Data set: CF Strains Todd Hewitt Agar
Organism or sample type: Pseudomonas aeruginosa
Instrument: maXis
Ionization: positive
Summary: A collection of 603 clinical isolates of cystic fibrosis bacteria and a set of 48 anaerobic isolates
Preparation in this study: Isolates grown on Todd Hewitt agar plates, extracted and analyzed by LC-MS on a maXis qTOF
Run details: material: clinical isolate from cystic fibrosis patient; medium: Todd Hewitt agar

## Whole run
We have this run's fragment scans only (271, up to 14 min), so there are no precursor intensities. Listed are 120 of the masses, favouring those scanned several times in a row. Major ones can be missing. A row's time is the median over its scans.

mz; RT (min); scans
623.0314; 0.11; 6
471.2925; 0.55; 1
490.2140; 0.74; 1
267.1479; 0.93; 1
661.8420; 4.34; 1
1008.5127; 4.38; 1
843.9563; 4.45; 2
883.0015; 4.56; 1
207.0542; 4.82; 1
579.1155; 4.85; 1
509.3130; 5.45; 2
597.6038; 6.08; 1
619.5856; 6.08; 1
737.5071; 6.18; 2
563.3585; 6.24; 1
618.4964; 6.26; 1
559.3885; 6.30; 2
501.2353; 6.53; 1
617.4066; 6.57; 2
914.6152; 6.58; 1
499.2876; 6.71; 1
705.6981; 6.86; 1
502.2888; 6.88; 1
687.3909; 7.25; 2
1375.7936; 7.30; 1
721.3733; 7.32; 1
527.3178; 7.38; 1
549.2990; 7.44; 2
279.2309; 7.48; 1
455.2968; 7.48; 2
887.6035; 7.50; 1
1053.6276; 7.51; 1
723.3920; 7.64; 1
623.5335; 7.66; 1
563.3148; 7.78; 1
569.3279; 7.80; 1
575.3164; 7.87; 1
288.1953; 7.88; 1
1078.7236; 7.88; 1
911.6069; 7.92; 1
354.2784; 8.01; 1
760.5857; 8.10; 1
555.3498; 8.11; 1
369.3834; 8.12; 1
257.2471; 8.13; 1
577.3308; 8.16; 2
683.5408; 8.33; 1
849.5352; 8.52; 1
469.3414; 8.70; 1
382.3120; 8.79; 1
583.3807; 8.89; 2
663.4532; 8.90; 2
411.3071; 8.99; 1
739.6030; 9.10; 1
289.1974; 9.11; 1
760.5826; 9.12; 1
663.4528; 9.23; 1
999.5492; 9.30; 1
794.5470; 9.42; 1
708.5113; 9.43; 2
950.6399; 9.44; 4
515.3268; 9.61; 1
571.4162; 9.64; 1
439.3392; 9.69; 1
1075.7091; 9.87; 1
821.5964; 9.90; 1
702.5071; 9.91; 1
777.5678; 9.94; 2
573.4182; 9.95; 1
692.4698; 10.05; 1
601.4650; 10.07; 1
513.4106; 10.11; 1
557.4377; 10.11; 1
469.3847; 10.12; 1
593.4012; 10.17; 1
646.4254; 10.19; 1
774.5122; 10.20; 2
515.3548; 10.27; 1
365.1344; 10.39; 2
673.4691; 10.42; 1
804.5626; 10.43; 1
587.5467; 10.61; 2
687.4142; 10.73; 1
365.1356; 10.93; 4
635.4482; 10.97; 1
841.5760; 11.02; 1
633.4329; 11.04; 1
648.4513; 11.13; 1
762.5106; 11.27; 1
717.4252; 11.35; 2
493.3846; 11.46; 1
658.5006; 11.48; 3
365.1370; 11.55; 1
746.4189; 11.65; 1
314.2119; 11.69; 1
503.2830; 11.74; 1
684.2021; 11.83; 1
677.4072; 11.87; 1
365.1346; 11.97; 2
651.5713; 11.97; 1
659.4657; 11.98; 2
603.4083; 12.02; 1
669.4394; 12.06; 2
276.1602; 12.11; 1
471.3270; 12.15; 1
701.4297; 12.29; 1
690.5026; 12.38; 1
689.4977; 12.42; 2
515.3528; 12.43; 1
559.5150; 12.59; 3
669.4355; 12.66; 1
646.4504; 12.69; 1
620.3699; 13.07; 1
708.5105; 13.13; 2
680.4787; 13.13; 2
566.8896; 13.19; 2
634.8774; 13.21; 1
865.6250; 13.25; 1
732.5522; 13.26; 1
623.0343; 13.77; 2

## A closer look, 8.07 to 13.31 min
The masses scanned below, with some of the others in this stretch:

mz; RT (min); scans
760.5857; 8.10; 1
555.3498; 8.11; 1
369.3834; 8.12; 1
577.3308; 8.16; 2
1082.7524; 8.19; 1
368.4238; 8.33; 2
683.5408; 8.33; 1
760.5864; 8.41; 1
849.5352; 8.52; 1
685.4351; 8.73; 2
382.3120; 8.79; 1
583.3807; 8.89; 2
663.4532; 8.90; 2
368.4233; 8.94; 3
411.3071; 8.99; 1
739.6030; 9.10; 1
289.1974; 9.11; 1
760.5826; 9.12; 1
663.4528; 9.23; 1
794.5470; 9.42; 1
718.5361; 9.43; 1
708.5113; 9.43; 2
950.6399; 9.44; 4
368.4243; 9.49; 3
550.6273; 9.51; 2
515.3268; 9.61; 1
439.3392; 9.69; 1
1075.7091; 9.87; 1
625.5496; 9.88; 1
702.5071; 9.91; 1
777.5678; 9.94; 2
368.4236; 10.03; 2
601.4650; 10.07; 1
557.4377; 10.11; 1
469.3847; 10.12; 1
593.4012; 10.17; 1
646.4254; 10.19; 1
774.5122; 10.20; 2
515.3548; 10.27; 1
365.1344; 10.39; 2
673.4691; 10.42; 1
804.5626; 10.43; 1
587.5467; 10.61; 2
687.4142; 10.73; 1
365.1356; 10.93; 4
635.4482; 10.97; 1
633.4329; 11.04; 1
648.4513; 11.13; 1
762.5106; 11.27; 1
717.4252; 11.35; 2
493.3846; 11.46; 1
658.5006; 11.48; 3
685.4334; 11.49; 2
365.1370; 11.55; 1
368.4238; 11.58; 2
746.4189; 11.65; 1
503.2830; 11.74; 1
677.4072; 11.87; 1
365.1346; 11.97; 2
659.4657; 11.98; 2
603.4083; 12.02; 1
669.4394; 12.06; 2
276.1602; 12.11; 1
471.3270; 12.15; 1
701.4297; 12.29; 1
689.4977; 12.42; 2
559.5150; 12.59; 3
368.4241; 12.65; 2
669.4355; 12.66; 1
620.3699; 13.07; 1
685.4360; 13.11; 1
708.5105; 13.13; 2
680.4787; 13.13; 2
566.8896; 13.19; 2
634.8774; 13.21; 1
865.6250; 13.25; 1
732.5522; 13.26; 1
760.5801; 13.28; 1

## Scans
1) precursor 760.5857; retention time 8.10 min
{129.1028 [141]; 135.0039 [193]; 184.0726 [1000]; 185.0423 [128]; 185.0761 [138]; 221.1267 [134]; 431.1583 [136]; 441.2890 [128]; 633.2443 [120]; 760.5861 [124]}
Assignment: Lipid: PC 34:1 (C42H82NO8P, [M+H]+).
Fragment ions: 760.5861 precursor | 185.0423 C8H9O5+ | 184.0726 C5H15NO4P+

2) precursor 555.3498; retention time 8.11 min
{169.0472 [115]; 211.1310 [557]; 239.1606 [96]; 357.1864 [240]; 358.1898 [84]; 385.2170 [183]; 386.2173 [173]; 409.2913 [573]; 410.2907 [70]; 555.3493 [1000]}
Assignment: [M+Na]+ of C28H52O9; a weak lead is CCCCCCCCCC(CC(=O)O)OC(=O)CC(CCCCCCC)OC1OC(C)C(O)C(O)C1O or something close to it. Estimated probability 0.51.
Structure candidates for C28H52O9 [M+Na]+, most likely first: CCCCCCCCCC(CC(=O)O)OC(=O)CC(CCCCCCC)OC1OC(C)C(O)C(O)C1O 40% | CCCCCCCCCC(CC(=O)OC(CCCCCCC)CC(=O)O)OC1OC(C)C(O)C(O)C1O 15% | not listed 45%
Fragment ions: 555.3493 precursor | 409.2913 C22H42NaO5+ | 385.2170 C18H34NaO7+ | 357.1864 C16H30NaO7+ | 239.1606 C12H24NaO3+ | 169.0472 C6H10NaO4+

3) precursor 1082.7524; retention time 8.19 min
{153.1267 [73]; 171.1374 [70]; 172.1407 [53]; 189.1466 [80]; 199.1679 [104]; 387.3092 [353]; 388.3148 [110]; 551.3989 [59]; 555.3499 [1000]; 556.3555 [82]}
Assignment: Elutes with scan 2, and the two masses fit one molecule, C28H52O9, as [M+Na]+ there and [2M+NH4]+ here. The ion is then C56H108NO18+.

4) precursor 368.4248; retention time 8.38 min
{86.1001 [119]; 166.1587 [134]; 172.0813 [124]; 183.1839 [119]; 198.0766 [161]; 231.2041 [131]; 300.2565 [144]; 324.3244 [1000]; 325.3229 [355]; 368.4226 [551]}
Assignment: Best ion formula, uncertain: C25H54N+. A better scan would help confirm this. Much of the strong signal is not assigned to this ion.

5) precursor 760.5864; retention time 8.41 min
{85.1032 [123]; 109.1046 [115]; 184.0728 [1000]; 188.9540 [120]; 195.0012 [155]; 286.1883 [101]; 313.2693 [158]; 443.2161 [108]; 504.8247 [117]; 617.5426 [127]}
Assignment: Level 3: PC 34:1 | C42H82NO8P | [M+H]+.
Fragment ions: 184.0728 C5H15NO4P+

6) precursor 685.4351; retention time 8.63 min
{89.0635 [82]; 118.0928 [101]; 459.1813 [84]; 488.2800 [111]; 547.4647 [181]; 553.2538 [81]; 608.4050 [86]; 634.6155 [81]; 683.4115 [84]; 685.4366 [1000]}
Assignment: Composition C42H63NaO4P+; not identified further. This ion alone may not settle the call.

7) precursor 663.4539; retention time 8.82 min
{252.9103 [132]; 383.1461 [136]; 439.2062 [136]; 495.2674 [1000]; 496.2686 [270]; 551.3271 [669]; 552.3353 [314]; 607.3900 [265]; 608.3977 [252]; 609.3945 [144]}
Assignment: [M+H]+ of C42H63O4P; a weak lead is Tris(2,4-di-tert-butylphenyl)phosphate, CC(C)(C)c1ccc(OP(=O)(Oc2ccc(C(C)(C)C)cc2C(C)(C)C)Oc2ccc(C(C)(C)C)cc2C(C)(C)C)c(C(C)(C)C)c1 or something close to it. Estimated probability 0.58.
Structure candidates for C42H63O4P [M+H]+, most likely first: Tris(2,4-di-tert-butylphenyl)phosphate, CC(C)(C)c1ccc(OP(=O)(Oc2ccc(C(C)(C)C)cc2C(C)(C)C)Oc2ccc(C(C)(C)C)cc2C(C)(C)C)c(C(C)(C)C)c1 31% | tris(2,3-ditert-butylphenyl) phosphate, CC(C)(C)c1cccc(OP(=O)(Oc2cccc(C(C)(C)C)c2C(C)(C)C)Oc2cccc(C(C)(C)C)c2C(C)(C)C)c1C(C)(C)C 4% | tris(2,5-ditert-butylphenyl) phosphate, CC(C)(C)c1ccc(C(C)(C)C)c(OP(=O)(Oc2cc(C(C)(C)C)ccc2C(C)(C)C)Oc2cc(C(C)(C)C)ccc2C(C)(C)C)c1 4% | tris(2,6-ditert-butylphenyl) phosphate, CC(C)(C)c1cccc(C(C)(C)C)c1OP(=O)(Oc1c(C(C)(C)C)cccc1C(C)(C)C)Oc1c(C(C)(C)C)cccc1C(C)(C)C 4% | CC(C)(C)c1cc(OP(=O)(Oc2ccc(C(C)(C)C)cc2C(C)(C)C)Oc2ccc(C(C)(C)C)cc2C(C)(C)C)cc(C(C)(C)C)c1 3% | not listed 54%
Fragment ions: 607.3900 C38H56O4P+ loss of C4H8 | 551.3271 C34H48O4P+ | 495.2674 C30H40O4P+

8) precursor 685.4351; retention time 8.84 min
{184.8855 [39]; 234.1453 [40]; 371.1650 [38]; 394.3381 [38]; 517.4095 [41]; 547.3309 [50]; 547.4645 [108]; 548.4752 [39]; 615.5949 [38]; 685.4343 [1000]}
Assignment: Composition C42H63NaO4P+; not identified further. This ion alone may not settle the call.

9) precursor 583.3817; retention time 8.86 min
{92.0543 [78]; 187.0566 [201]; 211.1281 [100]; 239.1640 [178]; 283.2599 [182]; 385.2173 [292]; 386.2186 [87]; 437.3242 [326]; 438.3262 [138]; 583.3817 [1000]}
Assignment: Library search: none. No formula scored well. Losses from the precursor: C6H10O4 to 437.3242.

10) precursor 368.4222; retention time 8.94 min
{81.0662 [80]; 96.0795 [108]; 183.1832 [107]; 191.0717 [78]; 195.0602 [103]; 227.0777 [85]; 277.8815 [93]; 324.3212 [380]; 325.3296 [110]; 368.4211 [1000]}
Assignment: Best ion formula, uncertain: C25H54N+. A better scan would help confirm this.

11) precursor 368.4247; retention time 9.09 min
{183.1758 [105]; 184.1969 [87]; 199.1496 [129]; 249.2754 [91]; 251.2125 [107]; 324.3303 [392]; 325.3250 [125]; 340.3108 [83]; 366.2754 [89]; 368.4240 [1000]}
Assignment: Best ion formula, uncertain: C25H54N+. A better scan would help confirm this.

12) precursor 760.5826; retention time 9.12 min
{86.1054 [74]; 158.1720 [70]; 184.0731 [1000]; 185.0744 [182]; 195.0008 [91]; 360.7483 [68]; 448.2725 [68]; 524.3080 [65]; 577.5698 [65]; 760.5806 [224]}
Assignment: [M+H]+ of PC 34:1, C42H82NO8P (rule-based lipid annotation).
Fragment ions: 760.5806 precursor | 184.0731 C5H15NO4P+

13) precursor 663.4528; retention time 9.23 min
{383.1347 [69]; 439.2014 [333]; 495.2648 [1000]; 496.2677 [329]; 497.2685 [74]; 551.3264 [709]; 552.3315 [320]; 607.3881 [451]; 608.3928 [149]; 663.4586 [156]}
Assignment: Neutral formula C42H63O4P ([M+H]+); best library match Tris(2,4-di-tert-butylphenyl)phosphate, SMILES CC(C)(C)c1ccc(OP(=O)(Oc2ccc(C(C)(C)C)cc2C(C)(C)C)Oc2ccc(C(C)(C)C)cc2C(C)(C)C)c(C(C)(C)C)c1.
Fragment ions: 663.4586 precursor | 607.3881 C38H56O4P+ loss of C4H8 | 551.3264 C34H48O4P+ | 495.2648 C30H40O4P+ | 439.2014 C26H32O4P+

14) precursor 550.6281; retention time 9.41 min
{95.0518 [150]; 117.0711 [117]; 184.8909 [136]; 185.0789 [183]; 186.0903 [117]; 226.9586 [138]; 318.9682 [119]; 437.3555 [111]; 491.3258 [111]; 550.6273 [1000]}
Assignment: Best ion formula, uncertain: C38H80N+. Much of the strong signal is not assigned to this ion.

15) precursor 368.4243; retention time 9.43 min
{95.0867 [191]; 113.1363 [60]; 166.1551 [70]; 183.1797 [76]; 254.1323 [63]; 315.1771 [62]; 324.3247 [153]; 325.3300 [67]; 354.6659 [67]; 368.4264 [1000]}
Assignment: Best ion formula, uncertain: C25H54N+.

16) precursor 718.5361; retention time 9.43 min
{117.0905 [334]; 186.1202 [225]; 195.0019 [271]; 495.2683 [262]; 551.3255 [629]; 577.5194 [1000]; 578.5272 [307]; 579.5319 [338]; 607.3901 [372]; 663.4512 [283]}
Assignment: Lipid: PE 34:1 (C39H76NO8P, [M+H]+).
Fragment ions: 579.5319 C37H71O4+ | 578.5272 C33H73NO4P+ | 577.5194 C37H69O4+ | 117.0905 C6H13O2+

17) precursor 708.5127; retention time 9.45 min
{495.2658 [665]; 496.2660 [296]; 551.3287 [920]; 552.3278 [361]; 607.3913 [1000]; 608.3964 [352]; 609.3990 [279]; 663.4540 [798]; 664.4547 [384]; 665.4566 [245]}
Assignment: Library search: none. No formula scored well. Losses from the precursor: C2H7N to 663.4540.

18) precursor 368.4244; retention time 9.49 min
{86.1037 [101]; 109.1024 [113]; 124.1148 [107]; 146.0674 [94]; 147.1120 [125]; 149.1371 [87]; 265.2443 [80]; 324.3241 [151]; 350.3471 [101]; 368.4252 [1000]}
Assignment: Best ion formula, uncertain: C25H54N+. A better scan would help confirm this.

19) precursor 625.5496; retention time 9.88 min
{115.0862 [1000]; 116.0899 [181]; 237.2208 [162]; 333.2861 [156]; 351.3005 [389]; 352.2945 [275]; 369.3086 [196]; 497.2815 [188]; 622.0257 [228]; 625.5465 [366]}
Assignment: C37H73N2O5+; most likely C37H72N2O5 as [M+H]+. No structure assigned. Estimated probability 0.71.
Structure candidates for C37H72N2O5 [M+H]+, most likely first: CCCCCCCCCCCCCCCC(=O)OC(CCCCCCCC)CCCCCCC(=O)NC(CCCN)C(=O)O 18% | CCCCCCCCCCCCCCCC(=O)OC(CCCCCCCCCCCCC)CC(=O)NC(CCCN)C(=O)O 14% | 5-amino-2-(9-decanoyloxydocosanoylamino)pentanoic acid, CCCCCCCCCCCCCC(CCCCCCCC(=O)NC(CCCN)C(=O)O)OC(=O)CCCCCCCCC 3% | CCCCCCCCCCCCCCCC(=O)OC(CCCCCCCCCCCCCC)C(=O)NC(CCCN)C(=O)O 3% | not listed 62%
Fragment ions: 625.5465 precursor | 369.3086 C21H41N2O3+ | 351.3005 C21H39N2O2+ | 237.2208 C16H29O+ | 115.0862 C5H11N2O+

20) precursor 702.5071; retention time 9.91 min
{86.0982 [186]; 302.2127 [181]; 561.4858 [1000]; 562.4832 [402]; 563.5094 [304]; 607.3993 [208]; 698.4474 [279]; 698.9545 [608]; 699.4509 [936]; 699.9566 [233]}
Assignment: Level 3: PE 33:2 | C38H72NO8P | [M+H]+.
Fragment ions: 562.4832 C35H64NO4+ | 561.4858 C36H65O4+ | 302.2127 C19H28NO2+

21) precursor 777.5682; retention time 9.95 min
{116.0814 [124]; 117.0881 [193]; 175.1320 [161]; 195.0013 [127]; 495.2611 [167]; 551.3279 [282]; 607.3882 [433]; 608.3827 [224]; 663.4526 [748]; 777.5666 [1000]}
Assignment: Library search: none. No formula scored well.

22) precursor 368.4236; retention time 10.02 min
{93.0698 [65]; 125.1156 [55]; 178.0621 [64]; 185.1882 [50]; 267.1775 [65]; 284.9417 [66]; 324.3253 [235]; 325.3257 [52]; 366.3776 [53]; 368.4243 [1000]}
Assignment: Best ion formula, uncertain: C25H54N+. A better scan would help confirm this.

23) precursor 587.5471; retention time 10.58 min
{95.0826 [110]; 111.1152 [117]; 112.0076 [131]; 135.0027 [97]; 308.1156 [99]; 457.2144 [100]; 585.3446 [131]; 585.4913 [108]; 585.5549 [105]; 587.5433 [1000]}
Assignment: Best ion formula, uncertain: C36H72N2NaO2+. This ion alone may not settle the call.

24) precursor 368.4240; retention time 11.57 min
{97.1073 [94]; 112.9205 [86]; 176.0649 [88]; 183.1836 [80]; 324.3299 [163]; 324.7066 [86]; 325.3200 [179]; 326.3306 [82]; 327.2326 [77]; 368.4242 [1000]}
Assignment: Best ion formula, uncertain: C25H54N+. A better scan would help confirm this.

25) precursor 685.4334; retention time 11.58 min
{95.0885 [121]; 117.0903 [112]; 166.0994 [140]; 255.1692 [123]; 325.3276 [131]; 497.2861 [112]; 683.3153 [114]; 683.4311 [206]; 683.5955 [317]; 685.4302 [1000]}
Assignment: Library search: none. No formula scored well.

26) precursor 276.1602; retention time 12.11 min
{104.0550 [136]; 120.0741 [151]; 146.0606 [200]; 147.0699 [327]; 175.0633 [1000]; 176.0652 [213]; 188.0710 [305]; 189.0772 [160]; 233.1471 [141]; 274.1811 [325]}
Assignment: C16H22NO3+; most likely C16H21NO3 as [M+H]+. No structure assigned. A better scan would help confirm this. Estimated probability 0.78.
Fragment ions: 188.0710 C11H10NO2+ loss of C5H12O | 146.0606 C9H8NO+

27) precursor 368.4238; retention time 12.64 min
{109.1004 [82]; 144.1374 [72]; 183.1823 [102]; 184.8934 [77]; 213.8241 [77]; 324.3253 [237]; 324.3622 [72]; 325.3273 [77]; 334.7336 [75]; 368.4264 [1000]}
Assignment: Best ion formula, uncertain: C25H54N+. A better scan would help confirm this.

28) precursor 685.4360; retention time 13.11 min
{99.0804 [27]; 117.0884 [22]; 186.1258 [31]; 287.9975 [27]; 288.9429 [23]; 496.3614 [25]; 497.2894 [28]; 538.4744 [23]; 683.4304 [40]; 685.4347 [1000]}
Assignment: Composition C42H63NaO4P+; not identified further. This ion alone may not settle the call.

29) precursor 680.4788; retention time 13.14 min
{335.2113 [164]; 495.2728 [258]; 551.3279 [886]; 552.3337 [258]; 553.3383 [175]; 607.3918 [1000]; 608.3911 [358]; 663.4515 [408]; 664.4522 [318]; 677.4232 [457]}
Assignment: Best ion formula, uncertain: C42H67NO4P+. Estimated probability 0.58.
Fragment ions: 664.4522 C41H63NO4P+ loss of CH4 | 663.4515 C42H64O4P+ loss of NH3 | 607.3918 C38H56O4P+ loss of C4H11N | 553.3383 C34H50O4P+ | 551.3279 C34H48O4P+

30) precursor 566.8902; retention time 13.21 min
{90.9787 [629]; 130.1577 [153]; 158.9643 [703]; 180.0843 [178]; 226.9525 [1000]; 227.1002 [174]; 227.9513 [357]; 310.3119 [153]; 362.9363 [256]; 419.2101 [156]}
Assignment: Reads as salt cluster ion. A better scan would help confirm this. Estimated probability 0.74.

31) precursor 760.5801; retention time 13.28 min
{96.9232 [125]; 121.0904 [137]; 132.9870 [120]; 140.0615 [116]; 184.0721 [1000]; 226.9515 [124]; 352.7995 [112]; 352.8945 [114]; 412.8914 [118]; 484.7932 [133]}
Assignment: Tentatively the lipid PC 34:1 (C42H82NO8P, [M+H]+). Much of the strong signal is not assigned to this ion.

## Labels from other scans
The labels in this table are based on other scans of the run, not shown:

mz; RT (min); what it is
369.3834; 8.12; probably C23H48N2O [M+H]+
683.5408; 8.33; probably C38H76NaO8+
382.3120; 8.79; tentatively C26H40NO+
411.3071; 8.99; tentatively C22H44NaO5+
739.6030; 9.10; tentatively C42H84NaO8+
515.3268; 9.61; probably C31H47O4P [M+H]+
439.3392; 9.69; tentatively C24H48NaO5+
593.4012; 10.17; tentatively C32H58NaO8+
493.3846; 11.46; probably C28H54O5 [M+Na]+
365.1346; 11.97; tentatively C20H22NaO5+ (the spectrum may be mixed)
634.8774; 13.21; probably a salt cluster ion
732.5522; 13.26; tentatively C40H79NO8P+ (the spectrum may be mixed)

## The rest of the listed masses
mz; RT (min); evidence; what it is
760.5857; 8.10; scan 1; PC 34:1, C42H82NO8P [M+H]+
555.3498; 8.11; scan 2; tentatively CCCCCCCCCC(CC(=O)O)OC(=O)CC(CCCCCCC)OC1OC(C)C(O)C(O)C1O or an isomer, C28H52O9 [M+Na]+
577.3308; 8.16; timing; probably [M+2Na-H]+ of the molecule that gives 555.3498 (C28H52O9)
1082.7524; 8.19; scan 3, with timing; probably [2M+NH4]+ of the molecule that gives 555.3498 (C28H52O9)
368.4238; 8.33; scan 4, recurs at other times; tentatively C25H54N+ (the spectrum may be mixed) (perhaps background, or a peak's tail)
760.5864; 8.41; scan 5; PC 34:1, C42H82NO8P [M+H]+
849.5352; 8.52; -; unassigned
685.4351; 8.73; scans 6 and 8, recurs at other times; probably C42H63NaO4P+ (perhaps background, or a peak's tail)
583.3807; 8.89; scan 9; unassigned
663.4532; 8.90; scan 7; tentatively Tris(2,4-di-tert-butylphenyl)phosphate or an isomer, C42H63O4P [M+H]+, usually a lab contaminant
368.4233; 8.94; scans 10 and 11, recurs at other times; tentatively C25H54N+ (perhaps background, or a peak's tail)
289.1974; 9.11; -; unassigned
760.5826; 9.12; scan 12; PC 34:1, C42H82NO8P [M+H]+
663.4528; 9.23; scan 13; putatively Tris(2,4-di-tert-butylphenyl)phosphate, C42H63O4P [M+H]+, usually a lab contaminant
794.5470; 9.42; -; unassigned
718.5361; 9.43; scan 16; PE 34:1, C39H76NO8P [M+H]+
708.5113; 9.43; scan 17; unassigned
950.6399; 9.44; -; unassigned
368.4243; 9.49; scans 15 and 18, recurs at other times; tentatively C25H54N+ (perhaps background, or a peak's tail)
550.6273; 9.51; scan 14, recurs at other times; tentatively C38H80N+ (the spectrum may be mixed) (perhaps background, or a peak's tail)
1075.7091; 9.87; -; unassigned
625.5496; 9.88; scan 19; probably C37H72N2O5 [M+H]+
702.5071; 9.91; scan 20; PE 33:2, C38H72NO8P [M+H]+
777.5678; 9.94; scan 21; unassigned
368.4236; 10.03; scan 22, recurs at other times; tentatively C25H54N+ (perhaps background, or a peak's tail)
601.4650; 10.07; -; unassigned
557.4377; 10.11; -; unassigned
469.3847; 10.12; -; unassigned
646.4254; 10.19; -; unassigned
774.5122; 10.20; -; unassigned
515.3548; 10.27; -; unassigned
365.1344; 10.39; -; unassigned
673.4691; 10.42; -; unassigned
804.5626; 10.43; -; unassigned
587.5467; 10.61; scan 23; tentatively C36H72N2NaO2+
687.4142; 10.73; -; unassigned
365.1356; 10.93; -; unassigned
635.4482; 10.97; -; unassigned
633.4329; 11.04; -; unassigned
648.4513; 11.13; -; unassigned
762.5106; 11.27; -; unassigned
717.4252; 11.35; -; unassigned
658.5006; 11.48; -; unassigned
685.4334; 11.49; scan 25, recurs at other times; unassigned (perhaps background, or a peak's tail)
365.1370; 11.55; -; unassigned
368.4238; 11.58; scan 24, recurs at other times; tentatively C25H54N+ (perhaps background, or a peak's tail)
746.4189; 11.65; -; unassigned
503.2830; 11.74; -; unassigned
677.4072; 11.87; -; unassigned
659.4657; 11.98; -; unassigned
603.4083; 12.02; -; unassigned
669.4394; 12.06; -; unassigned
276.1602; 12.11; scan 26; probably C16H21NO3 [M+H]+
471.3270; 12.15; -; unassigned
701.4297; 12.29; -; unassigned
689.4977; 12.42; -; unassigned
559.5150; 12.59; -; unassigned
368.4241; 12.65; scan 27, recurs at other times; tentatively C25H54N+ (perhaps background, or a peak's tail)
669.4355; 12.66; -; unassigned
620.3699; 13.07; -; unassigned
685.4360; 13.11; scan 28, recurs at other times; probably C42H63NaO4P+ (perhaps background, or a peak's tail)
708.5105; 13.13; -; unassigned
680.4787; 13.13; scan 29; tentatively C42H67NO4P+
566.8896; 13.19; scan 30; probably a salt cluster ion
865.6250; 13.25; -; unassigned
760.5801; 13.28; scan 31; tentatively PC 34:1, C42H82NO8P [M+H]+ (the spectrum may be mixed)

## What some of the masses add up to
- At 8.11 min, 3 masses probably come from one molecule, tentatively CCCCCCCCCC(CC(=O)O)OC(=O)CC(CCCCCCC)OC1OC(C)C(O)C(O)C1O or an isomer (C28H52O9): 555.3498 [M+Na]+, 577.3308 [M+2Na-H]+ and 1082.7524 [2M+NH4]+.